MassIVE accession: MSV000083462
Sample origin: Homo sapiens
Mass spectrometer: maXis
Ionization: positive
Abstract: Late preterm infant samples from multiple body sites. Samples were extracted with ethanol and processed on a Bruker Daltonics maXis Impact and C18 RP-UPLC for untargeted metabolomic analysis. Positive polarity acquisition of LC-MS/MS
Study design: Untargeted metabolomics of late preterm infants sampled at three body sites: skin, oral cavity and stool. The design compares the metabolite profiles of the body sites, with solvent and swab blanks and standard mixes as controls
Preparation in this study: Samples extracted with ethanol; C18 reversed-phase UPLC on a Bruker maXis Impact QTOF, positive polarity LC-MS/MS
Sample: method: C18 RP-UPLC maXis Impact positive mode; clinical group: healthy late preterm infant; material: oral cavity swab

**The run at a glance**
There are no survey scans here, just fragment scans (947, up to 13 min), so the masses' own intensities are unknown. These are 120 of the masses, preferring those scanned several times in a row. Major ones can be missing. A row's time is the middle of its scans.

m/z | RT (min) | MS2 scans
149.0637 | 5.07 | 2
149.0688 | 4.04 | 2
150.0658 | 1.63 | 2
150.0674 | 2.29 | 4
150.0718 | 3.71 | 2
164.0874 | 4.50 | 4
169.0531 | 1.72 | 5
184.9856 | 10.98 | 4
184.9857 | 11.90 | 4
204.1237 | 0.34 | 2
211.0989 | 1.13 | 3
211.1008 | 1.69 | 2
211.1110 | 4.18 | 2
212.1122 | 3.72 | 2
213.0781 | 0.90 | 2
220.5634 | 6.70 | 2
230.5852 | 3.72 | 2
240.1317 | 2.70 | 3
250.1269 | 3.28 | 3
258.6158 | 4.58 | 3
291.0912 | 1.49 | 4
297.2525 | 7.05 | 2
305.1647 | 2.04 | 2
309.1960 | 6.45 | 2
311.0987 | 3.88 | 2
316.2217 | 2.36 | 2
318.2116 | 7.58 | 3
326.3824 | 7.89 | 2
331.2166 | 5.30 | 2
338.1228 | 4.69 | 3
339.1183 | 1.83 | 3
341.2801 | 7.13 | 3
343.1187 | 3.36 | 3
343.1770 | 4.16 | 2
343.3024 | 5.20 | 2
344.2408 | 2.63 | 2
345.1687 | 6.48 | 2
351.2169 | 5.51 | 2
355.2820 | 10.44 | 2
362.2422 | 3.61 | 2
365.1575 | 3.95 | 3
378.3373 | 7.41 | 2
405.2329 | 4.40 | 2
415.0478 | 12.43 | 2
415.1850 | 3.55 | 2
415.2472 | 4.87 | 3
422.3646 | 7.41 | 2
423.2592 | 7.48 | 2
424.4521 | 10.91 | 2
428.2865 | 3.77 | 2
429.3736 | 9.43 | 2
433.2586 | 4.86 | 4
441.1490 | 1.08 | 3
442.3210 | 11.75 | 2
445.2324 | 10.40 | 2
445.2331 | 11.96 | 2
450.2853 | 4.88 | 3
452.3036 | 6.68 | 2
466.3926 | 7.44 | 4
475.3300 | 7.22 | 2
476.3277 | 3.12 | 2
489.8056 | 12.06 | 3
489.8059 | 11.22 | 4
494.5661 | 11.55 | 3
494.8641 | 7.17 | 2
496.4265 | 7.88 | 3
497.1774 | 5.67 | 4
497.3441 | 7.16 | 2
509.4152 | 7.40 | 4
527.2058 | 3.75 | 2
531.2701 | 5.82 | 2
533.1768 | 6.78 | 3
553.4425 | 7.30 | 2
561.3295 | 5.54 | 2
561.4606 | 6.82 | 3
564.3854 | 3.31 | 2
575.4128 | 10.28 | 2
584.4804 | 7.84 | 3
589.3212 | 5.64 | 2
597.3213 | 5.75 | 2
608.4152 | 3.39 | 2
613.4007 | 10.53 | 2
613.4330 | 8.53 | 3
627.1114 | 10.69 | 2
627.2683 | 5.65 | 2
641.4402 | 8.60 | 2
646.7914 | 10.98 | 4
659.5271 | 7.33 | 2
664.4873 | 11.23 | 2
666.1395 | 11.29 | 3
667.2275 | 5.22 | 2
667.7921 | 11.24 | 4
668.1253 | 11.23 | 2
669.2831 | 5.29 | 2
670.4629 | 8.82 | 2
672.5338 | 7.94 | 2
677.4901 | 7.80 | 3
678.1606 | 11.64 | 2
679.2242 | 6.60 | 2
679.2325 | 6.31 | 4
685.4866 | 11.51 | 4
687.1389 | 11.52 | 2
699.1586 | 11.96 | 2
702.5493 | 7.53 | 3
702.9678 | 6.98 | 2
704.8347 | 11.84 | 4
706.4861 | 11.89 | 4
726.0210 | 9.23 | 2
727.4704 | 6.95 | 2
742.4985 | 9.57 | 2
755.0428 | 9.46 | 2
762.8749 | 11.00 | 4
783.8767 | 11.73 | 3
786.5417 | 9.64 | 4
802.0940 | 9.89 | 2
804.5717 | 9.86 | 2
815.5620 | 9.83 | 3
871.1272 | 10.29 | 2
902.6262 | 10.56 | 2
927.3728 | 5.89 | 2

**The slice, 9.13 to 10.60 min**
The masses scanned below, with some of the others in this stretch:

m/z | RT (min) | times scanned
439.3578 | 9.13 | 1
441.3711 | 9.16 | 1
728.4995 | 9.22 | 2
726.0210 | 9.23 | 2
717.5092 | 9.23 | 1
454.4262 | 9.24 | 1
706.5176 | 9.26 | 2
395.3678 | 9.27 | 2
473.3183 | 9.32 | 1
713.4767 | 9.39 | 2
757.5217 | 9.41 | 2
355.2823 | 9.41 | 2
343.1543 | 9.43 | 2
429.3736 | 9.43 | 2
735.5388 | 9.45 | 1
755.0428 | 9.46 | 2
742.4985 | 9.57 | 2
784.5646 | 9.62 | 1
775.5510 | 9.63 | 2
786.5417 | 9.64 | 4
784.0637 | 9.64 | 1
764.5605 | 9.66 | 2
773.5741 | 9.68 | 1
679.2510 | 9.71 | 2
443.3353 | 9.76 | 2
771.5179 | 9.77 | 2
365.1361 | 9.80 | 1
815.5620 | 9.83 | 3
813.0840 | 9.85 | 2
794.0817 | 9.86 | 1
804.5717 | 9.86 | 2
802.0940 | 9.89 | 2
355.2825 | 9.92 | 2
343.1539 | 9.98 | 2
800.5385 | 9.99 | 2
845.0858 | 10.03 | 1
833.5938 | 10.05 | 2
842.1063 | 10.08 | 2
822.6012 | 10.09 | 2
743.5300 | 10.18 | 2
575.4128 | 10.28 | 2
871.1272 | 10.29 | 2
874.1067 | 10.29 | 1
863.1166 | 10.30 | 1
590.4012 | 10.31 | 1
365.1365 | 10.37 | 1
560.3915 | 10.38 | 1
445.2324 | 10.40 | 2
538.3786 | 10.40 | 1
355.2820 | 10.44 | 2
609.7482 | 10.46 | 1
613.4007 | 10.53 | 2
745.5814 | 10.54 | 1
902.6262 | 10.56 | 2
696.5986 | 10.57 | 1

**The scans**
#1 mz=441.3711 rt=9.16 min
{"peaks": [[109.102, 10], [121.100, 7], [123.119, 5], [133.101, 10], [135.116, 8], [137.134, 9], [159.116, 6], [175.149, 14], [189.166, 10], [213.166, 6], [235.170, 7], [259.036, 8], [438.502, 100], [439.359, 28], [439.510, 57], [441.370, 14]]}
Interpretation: Tentative composition C30H49O2+. A better scan would help confirm this. Some main peaks are unassigned, so the spectrum may be mixed.

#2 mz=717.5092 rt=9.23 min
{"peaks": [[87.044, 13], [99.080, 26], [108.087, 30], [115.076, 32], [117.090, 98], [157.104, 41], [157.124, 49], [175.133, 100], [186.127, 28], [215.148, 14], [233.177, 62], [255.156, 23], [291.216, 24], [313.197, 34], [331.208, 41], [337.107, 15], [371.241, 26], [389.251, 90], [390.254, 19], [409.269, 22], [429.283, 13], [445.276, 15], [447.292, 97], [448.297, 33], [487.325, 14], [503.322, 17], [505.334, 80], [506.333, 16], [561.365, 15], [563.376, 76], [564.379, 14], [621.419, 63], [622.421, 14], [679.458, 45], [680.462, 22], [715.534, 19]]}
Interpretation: By mass alone: 87.044 C4H7O2+. Tentative formulas, best first: C46H69O6+ 0.24.

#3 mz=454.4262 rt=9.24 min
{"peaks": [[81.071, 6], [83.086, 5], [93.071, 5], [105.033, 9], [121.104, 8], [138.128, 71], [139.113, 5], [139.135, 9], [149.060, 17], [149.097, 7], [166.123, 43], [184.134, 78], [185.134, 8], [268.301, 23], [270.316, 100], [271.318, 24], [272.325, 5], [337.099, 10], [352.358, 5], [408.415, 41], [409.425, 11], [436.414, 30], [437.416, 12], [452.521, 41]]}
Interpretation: Tentatively 10-(octadecylamino)-10-oxodecanoic acid, CCCCCCCCCCCCCCCCCCNC(=O)CCCCCCCCC(=O)O or a related isomer (C28H55NO3, [M+H]+).
Assigned peaks: 81.071 C6H9+ | 83.086 C6H11+ | 93.071 C7H9+ | 105.033 C7H5O+ | 138.128 C9H16N+ | 139.113 C9H15O+ | 149.097 C10H13O+ | 166.123 C10H16NO+ | 184.134 C10H18NO2+ | 185.134 C14H17+ | 268.301 C18H38N+ | 270.316 C18H40N+ | 352.358 C23H46NO+ | 436.414 C28H54NO2+ (H2O lost)

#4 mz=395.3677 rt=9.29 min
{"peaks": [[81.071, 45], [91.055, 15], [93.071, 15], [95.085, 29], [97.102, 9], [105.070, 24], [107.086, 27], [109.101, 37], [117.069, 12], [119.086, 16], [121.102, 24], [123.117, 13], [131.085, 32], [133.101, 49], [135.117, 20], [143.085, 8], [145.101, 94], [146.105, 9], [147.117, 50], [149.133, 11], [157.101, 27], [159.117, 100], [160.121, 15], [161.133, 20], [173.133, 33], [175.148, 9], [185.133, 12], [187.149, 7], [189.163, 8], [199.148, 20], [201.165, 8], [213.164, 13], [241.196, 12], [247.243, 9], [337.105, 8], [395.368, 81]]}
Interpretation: Likely formula C29H50O2 ([M+H-2H2O]+, ion C29H47+). Likely class: Steroids and steroid derivatives.
Assigned peaks: 81.071 C6H9+ | 91.055 C7H7+ | 93.071 C7H9+ | 95.085 C7H11+ | 97.102 C7H13+ | 105.070 C8H9+ | 107.086 C8H11+ | 109.101 C8H13+ | 117.069 C9H9+ | 119.086 C9H11+ | 121.102 C9H13+ | 123.117 C9H15+ | 131.085 C10H11+ | 133.101 C10H13+ | 135.117 C10H15+ | 143.085 C11H11+ | 145.101 C11H13+ | 147.117 C11H15+ | 149.133 C11H17+ | 157.101 C12H13+ | 159.117 C12H15+ | 161.133 C12H17+ | 173.133 C13H17+ | 175.148 C13H19+ | 185.133 C14H17+ | 187.149 C14H19+ | 189.163 C14H21+ | 199.148 C15H19+ | 201.165 C15H21+ | 213.164 C16H21+ | 241.196 C18H25+ | 247.243 C18H31+ | 395.368 C29H47+ precursor

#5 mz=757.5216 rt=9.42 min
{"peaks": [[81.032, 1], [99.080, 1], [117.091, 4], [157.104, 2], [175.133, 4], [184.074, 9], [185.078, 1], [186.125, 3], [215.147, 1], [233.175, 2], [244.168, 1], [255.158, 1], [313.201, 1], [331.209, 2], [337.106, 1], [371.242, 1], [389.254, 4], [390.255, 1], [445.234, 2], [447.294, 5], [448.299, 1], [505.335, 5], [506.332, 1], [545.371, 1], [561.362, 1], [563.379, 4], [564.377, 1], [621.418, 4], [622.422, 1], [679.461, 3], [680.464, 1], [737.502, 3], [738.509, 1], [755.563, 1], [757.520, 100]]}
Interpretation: Tentative composition C42H75N2NaO6P+. This ion alone may not settle the call.
Assigned peaks: 99.080 C6H11O+ | 117.091 C6H13O2+ | 175.133 C9H19O3+ | 186.125 C11H17NNa+ | 757.520 C42H75N2NaO6P+ precursor

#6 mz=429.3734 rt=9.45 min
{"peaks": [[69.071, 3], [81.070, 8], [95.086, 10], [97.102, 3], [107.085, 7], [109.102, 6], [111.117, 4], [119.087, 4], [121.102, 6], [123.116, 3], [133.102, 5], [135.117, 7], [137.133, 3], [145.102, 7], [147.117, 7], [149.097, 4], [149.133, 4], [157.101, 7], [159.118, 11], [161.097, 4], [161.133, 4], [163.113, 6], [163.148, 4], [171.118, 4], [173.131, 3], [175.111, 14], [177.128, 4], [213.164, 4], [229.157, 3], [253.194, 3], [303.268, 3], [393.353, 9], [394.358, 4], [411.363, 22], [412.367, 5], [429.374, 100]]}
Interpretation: Tentatively CCC(CCC(C)C1CCC2C3C(=O)C=C4CC(O)CCC4(C)C3CCC12C)C(C)C or a related isomer (C29H48O2, [M+H]+).
Structure candidates for C29H48O2 [M+H]+, most likely first: CCC(CCC(C)C1CCC2C3C(=O)C=C4CC(O)CCC4(C)C3CCC12C)C(C)C (24%) | 6alpha-hydroxystigmast-4-en-3-one, CCC(CCC(C)C1CCC2C3CC(O)C4=CC(=O)CCC4(C)C3CCC12C)C(C)C (10%) | CCC(CCC(C)C1CCC2C3C(C=O)=C4CC(O)CCC4(C)C3CCC12C)C(C)C (5%) | none of these (61%)
Assigned peaks: 69.071 C5H9+ | 81.070 C6H9+ | 95.086 C7H11+ | 97.102 C7H13+ | 107.085 C8H11+ | 109.102 C8H13+ | 111.117 C8H15+ | 119.087 C9H11+ | 121.102 C9H13+ | 123.116 C9H15+ | 133.102 C10H13+ | 135.117 C10H15+ | 137.133 C10H17+ | 145.102 C11H13+ | 147.117 C11H15+ | 149.097 C10H13O+ | 149.133 C11H17+ | 157.101 C12H13+ | 159.118 C12H15+ | 161.097 C11H13O+ | 161.133 C12H17+ | 163.113 C11H15O+ | 163.148 C12H19+ | 171.118 C13H15+ | 173.131 C13H17+ | 175.111 C12H15O+ | 177.128 C12H17O+ | 213.164 C16H21+ | 229.157 C16H21O+ | 303.268 C21H35O+ | 393.353 C29H45+ (2 H2O lost) | 411.363 C29H47O+ (H2O lost) | 429.374 C29H49O2+ precursor

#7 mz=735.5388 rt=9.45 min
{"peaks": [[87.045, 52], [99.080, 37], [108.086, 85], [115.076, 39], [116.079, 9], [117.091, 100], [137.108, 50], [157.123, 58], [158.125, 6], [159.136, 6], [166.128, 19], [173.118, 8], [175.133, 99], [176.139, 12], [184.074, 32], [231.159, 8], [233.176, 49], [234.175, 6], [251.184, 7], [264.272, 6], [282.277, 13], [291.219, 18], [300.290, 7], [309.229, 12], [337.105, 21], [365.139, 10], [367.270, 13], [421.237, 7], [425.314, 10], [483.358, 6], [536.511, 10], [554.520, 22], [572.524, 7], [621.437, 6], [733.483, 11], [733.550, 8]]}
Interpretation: Tentative composition C42H76N2O6P+. A better scan would help confirm this.
Assigned peaks: 87.045 C4H7O2+ | 99.080 C6H11O+ | 115.076 C6H11O2+ | 117.091 C6H13O2+ | 157.123 C9H17O2+ | 159.136 C9H19O2+ | 173.118 C9H17O3+ | 175.133 C9H19O3+ | 184.074 C5H15NO4P+ | 282.277 C18H36NO+ | 300.290 C18H38NO2+ | 367.270 C17H40N2O4P+

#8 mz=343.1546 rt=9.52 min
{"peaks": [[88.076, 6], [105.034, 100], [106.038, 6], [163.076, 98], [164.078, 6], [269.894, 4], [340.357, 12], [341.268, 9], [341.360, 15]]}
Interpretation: Tentatively Di(propylene glycol) dibenzoate, CC(COCC(C)OC(=O)c1ccccc1)OC(=O)c1ccccc1 (C20H22O5, [M+H]+). Likely class: Benzene and substituted derivatives.
Structure candidates for C20H22O5 [M+H]+, most likely first: Di(propylene glycol) dibenzoate, CC(COCC(C)OC(=O)c1ccccc1)OC(=O)c1ccccc1 (59%) | 2-(2-benzoyloxypropoxy)propyl benzoate, CC(COC(=O)c1ccccc1)OCC(C)OC(=O)c1ccccc1 (11%) | 3-(3-benzoyloxypropoxy)propyl benzoate, O=C(OCCCOCCCOC(=O)c1ccccc1)c1ccccc1 (10%) | 2-(1-benzoyloxypropan-2-yloxy)propyl benzoate, CC(COC(=O)c1ccccc1)OC(C)COC(=O)c1ccccc1 (9%) | none of these (11%)
Assigned peaks: 105.034 C7H5O+ | 163.076 C10H11O2+

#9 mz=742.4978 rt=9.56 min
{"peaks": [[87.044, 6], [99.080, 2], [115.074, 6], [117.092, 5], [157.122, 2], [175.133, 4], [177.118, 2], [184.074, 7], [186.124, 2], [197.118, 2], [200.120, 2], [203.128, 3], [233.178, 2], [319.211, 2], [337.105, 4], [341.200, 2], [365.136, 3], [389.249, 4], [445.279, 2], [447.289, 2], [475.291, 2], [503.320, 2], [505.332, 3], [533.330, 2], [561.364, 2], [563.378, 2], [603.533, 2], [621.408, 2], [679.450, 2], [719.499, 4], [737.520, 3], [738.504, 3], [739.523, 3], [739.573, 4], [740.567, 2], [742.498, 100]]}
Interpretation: By mass alone: 87.044 C4H7O2+. Tentative formulas, best first: C40H73NO9P+ 0.09.

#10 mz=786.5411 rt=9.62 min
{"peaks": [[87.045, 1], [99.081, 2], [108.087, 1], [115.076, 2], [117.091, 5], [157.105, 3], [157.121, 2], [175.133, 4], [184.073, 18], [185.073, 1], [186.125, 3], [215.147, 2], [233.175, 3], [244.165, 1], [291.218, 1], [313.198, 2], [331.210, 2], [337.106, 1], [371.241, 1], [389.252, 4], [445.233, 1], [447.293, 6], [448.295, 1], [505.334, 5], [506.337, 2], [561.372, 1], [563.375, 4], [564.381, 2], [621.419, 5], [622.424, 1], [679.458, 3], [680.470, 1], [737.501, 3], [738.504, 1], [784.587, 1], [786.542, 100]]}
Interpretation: Tentative composition C44H78NNaO7P+. This ion alone may not settle the call.
Assigned peaks: 87.045 C4H7O2+ | 99.081 C6H11O+ | 115.076 C6H11O2+ | 117.091 C6H13O2+ | 157.121 C9H17O2+ | 175.133 C9H19O3+ | 186.125 C11H17NNa+ | 233.175 C12H25O4+ | 244.165 C14H23NNaO+ | 786.542 C44H78NNaO7P+ precursor

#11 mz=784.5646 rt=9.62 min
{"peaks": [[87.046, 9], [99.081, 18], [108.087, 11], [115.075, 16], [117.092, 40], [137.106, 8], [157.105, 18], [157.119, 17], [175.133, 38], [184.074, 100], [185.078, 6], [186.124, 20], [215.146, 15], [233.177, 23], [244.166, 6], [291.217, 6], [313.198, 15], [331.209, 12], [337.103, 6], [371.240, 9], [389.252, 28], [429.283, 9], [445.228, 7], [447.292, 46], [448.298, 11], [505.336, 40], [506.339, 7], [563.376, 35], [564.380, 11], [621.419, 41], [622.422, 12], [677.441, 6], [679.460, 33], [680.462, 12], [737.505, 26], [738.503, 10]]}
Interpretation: Tentatively arachidonoyl monothiophosphatidylcholine, CCCCCC=CCC=CCC=CCC=CCCCC(=O)SC(COCCCCCCCCCCCCCCCC)COP(=O)(O)OCC[N+](C)(C)C or a related isomer (C44H83NO6PS, [M]+). A better scan would help confirm this.
Structure candidates for C44H83NO6PS [M]+, most likely first: arachidonoyl monothiophosphatidylcholine, CCCCCC=CCC=CCC=CCC=CCCCC(=O)SC(COCCCCCCCCCCCCCCCC)COP(=O)(O)OCC[N+](C)(C)C (33%) | none of these (67%)
Assigned peaks: 87.046 C4H7O2+ | 99.081 C6H11O+ | 115.075 C6H11O2+ | 117.092 C6H13O2+ | 157.105 C9H17S+ | 175.133 C9H19O3+ | 215.146 C12H23OS+

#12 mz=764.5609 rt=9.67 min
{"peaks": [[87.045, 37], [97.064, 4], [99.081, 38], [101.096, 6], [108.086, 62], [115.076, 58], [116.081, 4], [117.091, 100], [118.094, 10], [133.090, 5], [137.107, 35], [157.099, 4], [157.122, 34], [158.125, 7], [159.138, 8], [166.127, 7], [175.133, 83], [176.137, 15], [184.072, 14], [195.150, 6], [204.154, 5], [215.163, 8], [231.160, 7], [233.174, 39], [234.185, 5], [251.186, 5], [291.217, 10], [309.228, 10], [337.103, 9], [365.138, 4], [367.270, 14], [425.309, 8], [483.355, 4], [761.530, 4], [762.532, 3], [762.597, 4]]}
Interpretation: Likely the lipid PC O-36:6 (C44H78NO7P, [M+H]+). A better scan would help confirm this.
Assigned peaks: 87.045 C4H7O2+ | 97.064 C6H9O+ | 99.081 C6H11O+ | 101.096 C6H13O+ | 115.076 C6H11O2+ | 117.091 C6H13O2+ | 157.122 C9H17O2+ | 159.138 C9H19O2+ | 175.133 C9H19O3+ | 184.072 C5H15NO4P+ | 215.163 C12H23O3+ | 231.160 C12H23O4+ | 233.174 C12H25O4+ | 234.185 C15H24NO+ | 425.309 C28H41O3+

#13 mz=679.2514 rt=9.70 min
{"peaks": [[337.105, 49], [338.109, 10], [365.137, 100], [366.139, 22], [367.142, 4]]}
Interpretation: Tentative formulas, best first: C40H39O10+ 0.13.

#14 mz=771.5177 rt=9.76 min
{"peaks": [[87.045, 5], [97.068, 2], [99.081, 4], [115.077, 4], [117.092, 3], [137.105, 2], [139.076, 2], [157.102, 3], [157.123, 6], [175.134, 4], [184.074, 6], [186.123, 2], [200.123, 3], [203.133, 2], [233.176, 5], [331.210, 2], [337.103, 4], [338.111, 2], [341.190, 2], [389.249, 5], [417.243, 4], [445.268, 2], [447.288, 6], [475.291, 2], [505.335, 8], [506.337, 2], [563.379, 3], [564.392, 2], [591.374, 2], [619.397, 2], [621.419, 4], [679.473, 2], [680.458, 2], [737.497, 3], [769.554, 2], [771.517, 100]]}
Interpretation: Neutral losses: C3H9NO2 to 680.458. By mass alone: 87.045 C4H7O2+.

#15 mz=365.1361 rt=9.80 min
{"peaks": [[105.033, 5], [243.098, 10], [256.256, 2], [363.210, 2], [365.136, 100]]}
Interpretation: Tentatively Di(propylene glycol) dibenzoate, CC(COCC(C)OC(=O)c1ccccc1)OC(=O)c1ccccc1 or a related isomer (C20H22O5, [M+Na]+).
Structure candidates for C20H22O5 [M+Na]+, most likely first: Di(propylene glycol) dibenzoate, CC(COCC(C)OC(=O)c1ccccc1)OC(=O)c1ccccc1 (23%) | [2-(benzoyloxymethyl)-2-(hydroxymethyl)butyl] benzoate, CCC(CO)(COC(=O)c1ccccc1)COC(=O)c1ccccc1 (11%) | 3-(3-benzoyloxypropoxy)propyl benzoate, O=C(OCCCOCCCOC(=O)c1ccccc1)c1ccccc1 (7%) | 1-(1-benzoyloxypropoxy)propyl benzoate, CCC(OC(=O)c1ccccc1)OC(CC)OC(=O)c1ccccc1 (5%) | 2-(2-benzoyloxypropoxy)propyl benzoate, CC(COC(=O)c1ccccc1)OCC(C)OC(=O)c1ccccc1 (4%) | none of these (50%)
Assigned peaks: 243.098 C13H16NaO3+ | 365.136 C20H22NaO5+ precursor

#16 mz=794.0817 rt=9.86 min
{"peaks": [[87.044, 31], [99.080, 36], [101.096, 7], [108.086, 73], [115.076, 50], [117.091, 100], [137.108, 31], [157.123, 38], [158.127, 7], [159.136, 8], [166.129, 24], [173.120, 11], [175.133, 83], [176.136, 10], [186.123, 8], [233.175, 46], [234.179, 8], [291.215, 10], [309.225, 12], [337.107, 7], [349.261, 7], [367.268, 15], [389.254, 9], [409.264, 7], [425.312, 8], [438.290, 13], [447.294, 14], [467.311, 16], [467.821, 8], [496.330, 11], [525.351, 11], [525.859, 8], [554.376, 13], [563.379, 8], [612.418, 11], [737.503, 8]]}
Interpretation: By mass alone: 87.044 C4H7O2+.

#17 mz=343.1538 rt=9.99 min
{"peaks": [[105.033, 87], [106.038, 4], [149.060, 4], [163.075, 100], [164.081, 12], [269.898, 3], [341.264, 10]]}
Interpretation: Tentatively Di(propylene glycol) dibenzoate, CC(COCC(C)OC(=O)c1ccccc1)OC(=O)c1ccccc1 (C20H22O5, [M+H]+). Likely class: Benzene and substituted derivatives.
Structure candidates for C20H22O5 [M+H]+, most likely first: Di(propylene glycol) dibenzoate, CC(COCC(C)OC(=O)c1ccccc1)OC(=O)c1ccccc1 (61%) | 2-(2-benzoyloxypropoxy)propyl benzoate, CC(COC(=O)c1ccccc1)OCC(C)OC(=O)c1ccccc1 (11%) | 3-(3-benzoyloxypropoxy)propyl benzoate, O=C(OCCCOCCCOC(=O)c1ccccc1)c1ccccc1 (10%) | 2-(1-benzoyloxypropan-2-yloxy)propyl benzoate, CC(COC(=O)c1ccccc1)OC(C)COC(=O)c1ccccc1 (9%) | none of these (9%)
Assigned peaks: 105.033 C7H5O+ | 163.075 C10H11O2+

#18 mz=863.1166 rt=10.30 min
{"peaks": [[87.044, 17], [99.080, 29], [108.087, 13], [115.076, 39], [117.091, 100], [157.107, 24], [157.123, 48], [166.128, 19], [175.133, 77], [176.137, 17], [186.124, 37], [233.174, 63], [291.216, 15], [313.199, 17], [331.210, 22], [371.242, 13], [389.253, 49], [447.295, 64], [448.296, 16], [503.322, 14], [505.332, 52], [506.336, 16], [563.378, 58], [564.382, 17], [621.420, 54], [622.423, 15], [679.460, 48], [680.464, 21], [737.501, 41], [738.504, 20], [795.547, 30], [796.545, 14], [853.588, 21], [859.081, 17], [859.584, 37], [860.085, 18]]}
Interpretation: By mass alone: 87.044 C4H7O2+.

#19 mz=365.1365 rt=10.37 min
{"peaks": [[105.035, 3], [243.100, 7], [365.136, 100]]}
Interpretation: Tentative composition C20H22NaO5+.
Structure candidates for C20H22O5 [M+Na]+, most likely first: Di(propylene glycol) dibenzoate, CC(COCC(C)OC(=O)c1ccccc1)OC(=O)c1ccccc1 (29%) | 2-(2-benzoyloxypropoxy)propyl benzoate, CC(COC(=O)c1ccccc1)OCC(C)OC(=O)c1ccccc1 (9%) | 3-(3-benzoyloxypropoxy)propyl benzoate, O=C(OCCCOCCCOC(=O)c1ccccc1)c1ccccc1 (6%) | [2-(benzoyloxymethyl)-2-(hydroxymethyl)butyl] benzoate, CCC(CO)(COC(=O)c1ccccc1)COC(=O)c1ccccc1 (5%) | none of these (51%)
Assigned peaks: 105.035 C7H5O+ | 365.136 C20H22NaO5+ precursor

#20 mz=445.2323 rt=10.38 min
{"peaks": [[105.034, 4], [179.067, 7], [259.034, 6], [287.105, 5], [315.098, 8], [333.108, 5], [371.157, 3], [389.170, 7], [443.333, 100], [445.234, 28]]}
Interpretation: Tentative composition C20H39NaO7P+. Some main peaks are unassigned, so the spectrum may be mixed.

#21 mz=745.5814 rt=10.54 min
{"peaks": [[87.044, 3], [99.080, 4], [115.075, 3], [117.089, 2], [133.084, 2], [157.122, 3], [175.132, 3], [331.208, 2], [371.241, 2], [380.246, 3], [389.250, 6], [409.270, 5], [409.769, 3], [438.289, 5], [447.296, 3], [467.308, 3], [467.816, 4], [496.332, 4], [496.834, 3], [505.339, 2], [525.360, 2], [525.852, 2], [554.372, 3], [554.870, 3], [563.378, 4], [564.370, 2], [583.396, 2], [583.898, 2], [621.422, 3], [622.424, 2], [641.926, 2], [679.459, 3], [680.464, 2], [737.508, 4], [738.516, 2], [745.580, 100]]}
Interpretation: Ion formula C40H82NaO10+; adduct and structure open. This ion alone may not settle the call.

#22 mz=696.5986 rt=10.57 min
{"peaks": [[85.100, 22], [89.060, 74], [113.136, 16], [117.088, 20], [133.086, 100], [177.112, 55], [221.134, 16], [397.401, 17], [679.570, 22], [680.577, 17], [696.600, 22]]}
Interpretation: Likely formula C38H78O9 ([M+NH4]+, ion C38H82NO9+).
Structure candidates for C38H78O9 [M+NH4]+, most likely first: CCCCCCCCCCCCCCCCCCCCCCOCCOCCOCCOCCOCCOCCOCCOCCO (in silico) (17%) | none of these (83%)
Assigned peaks: 85.100 C6H13+ | 221.134 C17H17+ | 679.570 C38H79O9+ (NH3 lost) | 696.600 C38H82NO9+ precursor

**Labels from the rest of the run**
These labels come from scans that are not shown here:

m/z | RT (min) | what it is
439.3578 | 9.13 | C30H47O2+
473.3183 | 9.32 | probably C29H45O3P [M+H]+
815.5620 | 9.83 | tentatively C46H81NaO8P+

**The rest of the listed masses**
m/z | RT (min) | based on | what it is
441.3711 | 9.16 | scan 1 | tentatively C30H49O2+ (the spectrum may be mixed)
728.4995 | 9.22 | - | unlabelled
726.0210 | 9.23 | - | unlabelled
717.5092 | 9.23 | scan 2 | unlabelled
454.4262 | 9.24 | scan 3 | tentatively 10-(octadecylamino)-10-oxodecanoic acid or an isomer, C28H55NO3 [M+H]+, usually a lab contaminant
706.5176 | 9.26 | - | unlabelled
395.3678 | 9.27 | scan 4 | probably C29H50O2 [M+H-2H2O]+
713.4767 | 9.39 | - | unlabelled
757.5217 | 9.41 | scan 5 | tentatively C42H75N2NaO6P+
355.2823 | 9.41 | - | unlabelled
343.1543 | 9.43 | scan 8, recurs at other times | tentatively Di(propylene glycol) dibenzoate, C20H22O5 [M+H]+, usually a lab contaminant (perhaps background, or a peak's tail)
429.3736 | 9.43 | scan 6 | tentatively CCC(CCC(C)C1CCC2C3C(=O)C=C4CC(O)CCC4(C)C3CCC12C)C(C)C or an isomer, C29H48O2 [M+H]+
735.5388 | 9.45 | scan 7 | tentatively C42H76N2O6P+
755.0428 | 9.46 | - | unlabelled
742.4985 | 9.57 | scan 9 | unlabelled
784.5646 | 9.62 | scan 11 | tentatively arachidonoyl monothiophosphatidylcholine or an isomer, C44H83NO6PS [M]+
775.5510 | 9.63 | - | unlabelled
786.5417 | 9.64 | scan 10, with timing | probably [M+Na]+ of the molecule that gives 764.5605 (likely PC O-36:6)
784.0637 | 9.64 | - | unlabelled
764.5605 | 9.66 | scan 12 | likely PC O-36:6, C44H78NO7P [M+H]+
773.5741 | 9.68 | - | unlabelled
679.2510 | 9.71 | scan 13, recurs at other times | unlabelled (perhaps background, or a peak's tail)
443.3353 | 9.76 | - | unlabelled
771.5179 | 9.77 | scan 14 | unlabelled
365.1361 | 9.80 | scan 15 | tentatively Di(propylene glycol) dibenzoate or an isomer, C20H22O5 [M+Na]+, usually a lab contaminant
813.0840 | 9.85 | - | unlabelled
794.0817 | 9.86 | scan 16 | unlabelled
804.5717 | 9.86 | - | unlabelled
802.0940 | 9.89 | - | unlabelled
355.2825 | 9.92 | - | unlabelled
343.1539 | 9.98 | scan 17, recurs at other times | tentatively Di(propylene glycol) dibenzoate, C20H22O5 [M+H]+, usually a lab contaminant (perhaps background, or a peak's tail)
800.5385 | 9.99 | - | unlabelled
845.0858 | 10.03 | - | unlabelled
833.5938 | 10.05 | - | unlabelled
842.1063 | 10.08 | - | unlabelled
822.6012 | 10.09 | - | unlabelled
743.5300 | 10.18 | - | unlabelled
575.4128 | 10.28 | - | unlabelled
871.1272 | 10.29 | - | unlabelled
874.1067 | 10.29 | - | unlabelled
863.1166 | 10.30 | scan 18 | unlabelled
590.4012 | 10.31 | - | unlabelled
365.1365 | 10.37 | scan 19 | tentatively C20H22NaO5+
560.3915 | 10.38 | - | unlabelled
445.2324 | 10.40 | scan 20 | tentatively C20H39NaO7P+ (the spectrum may be mixed)
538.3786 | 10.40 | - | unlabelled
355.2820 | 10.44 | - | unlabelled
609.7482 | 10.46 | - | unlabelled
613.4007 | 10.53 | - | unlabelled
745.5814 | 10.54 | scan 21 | probably C40H82NaO10+
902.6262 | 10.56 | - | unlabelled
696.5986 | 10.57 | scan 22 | probably C38H78O9 [M+NH4]+

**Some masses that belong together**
- At 9.66 min, 2 masses probably come from one molecule, likely PC O-36:6 (C44H78NO7P): 764.5605 [M+H]+ and 786.5417 [M+Na]+.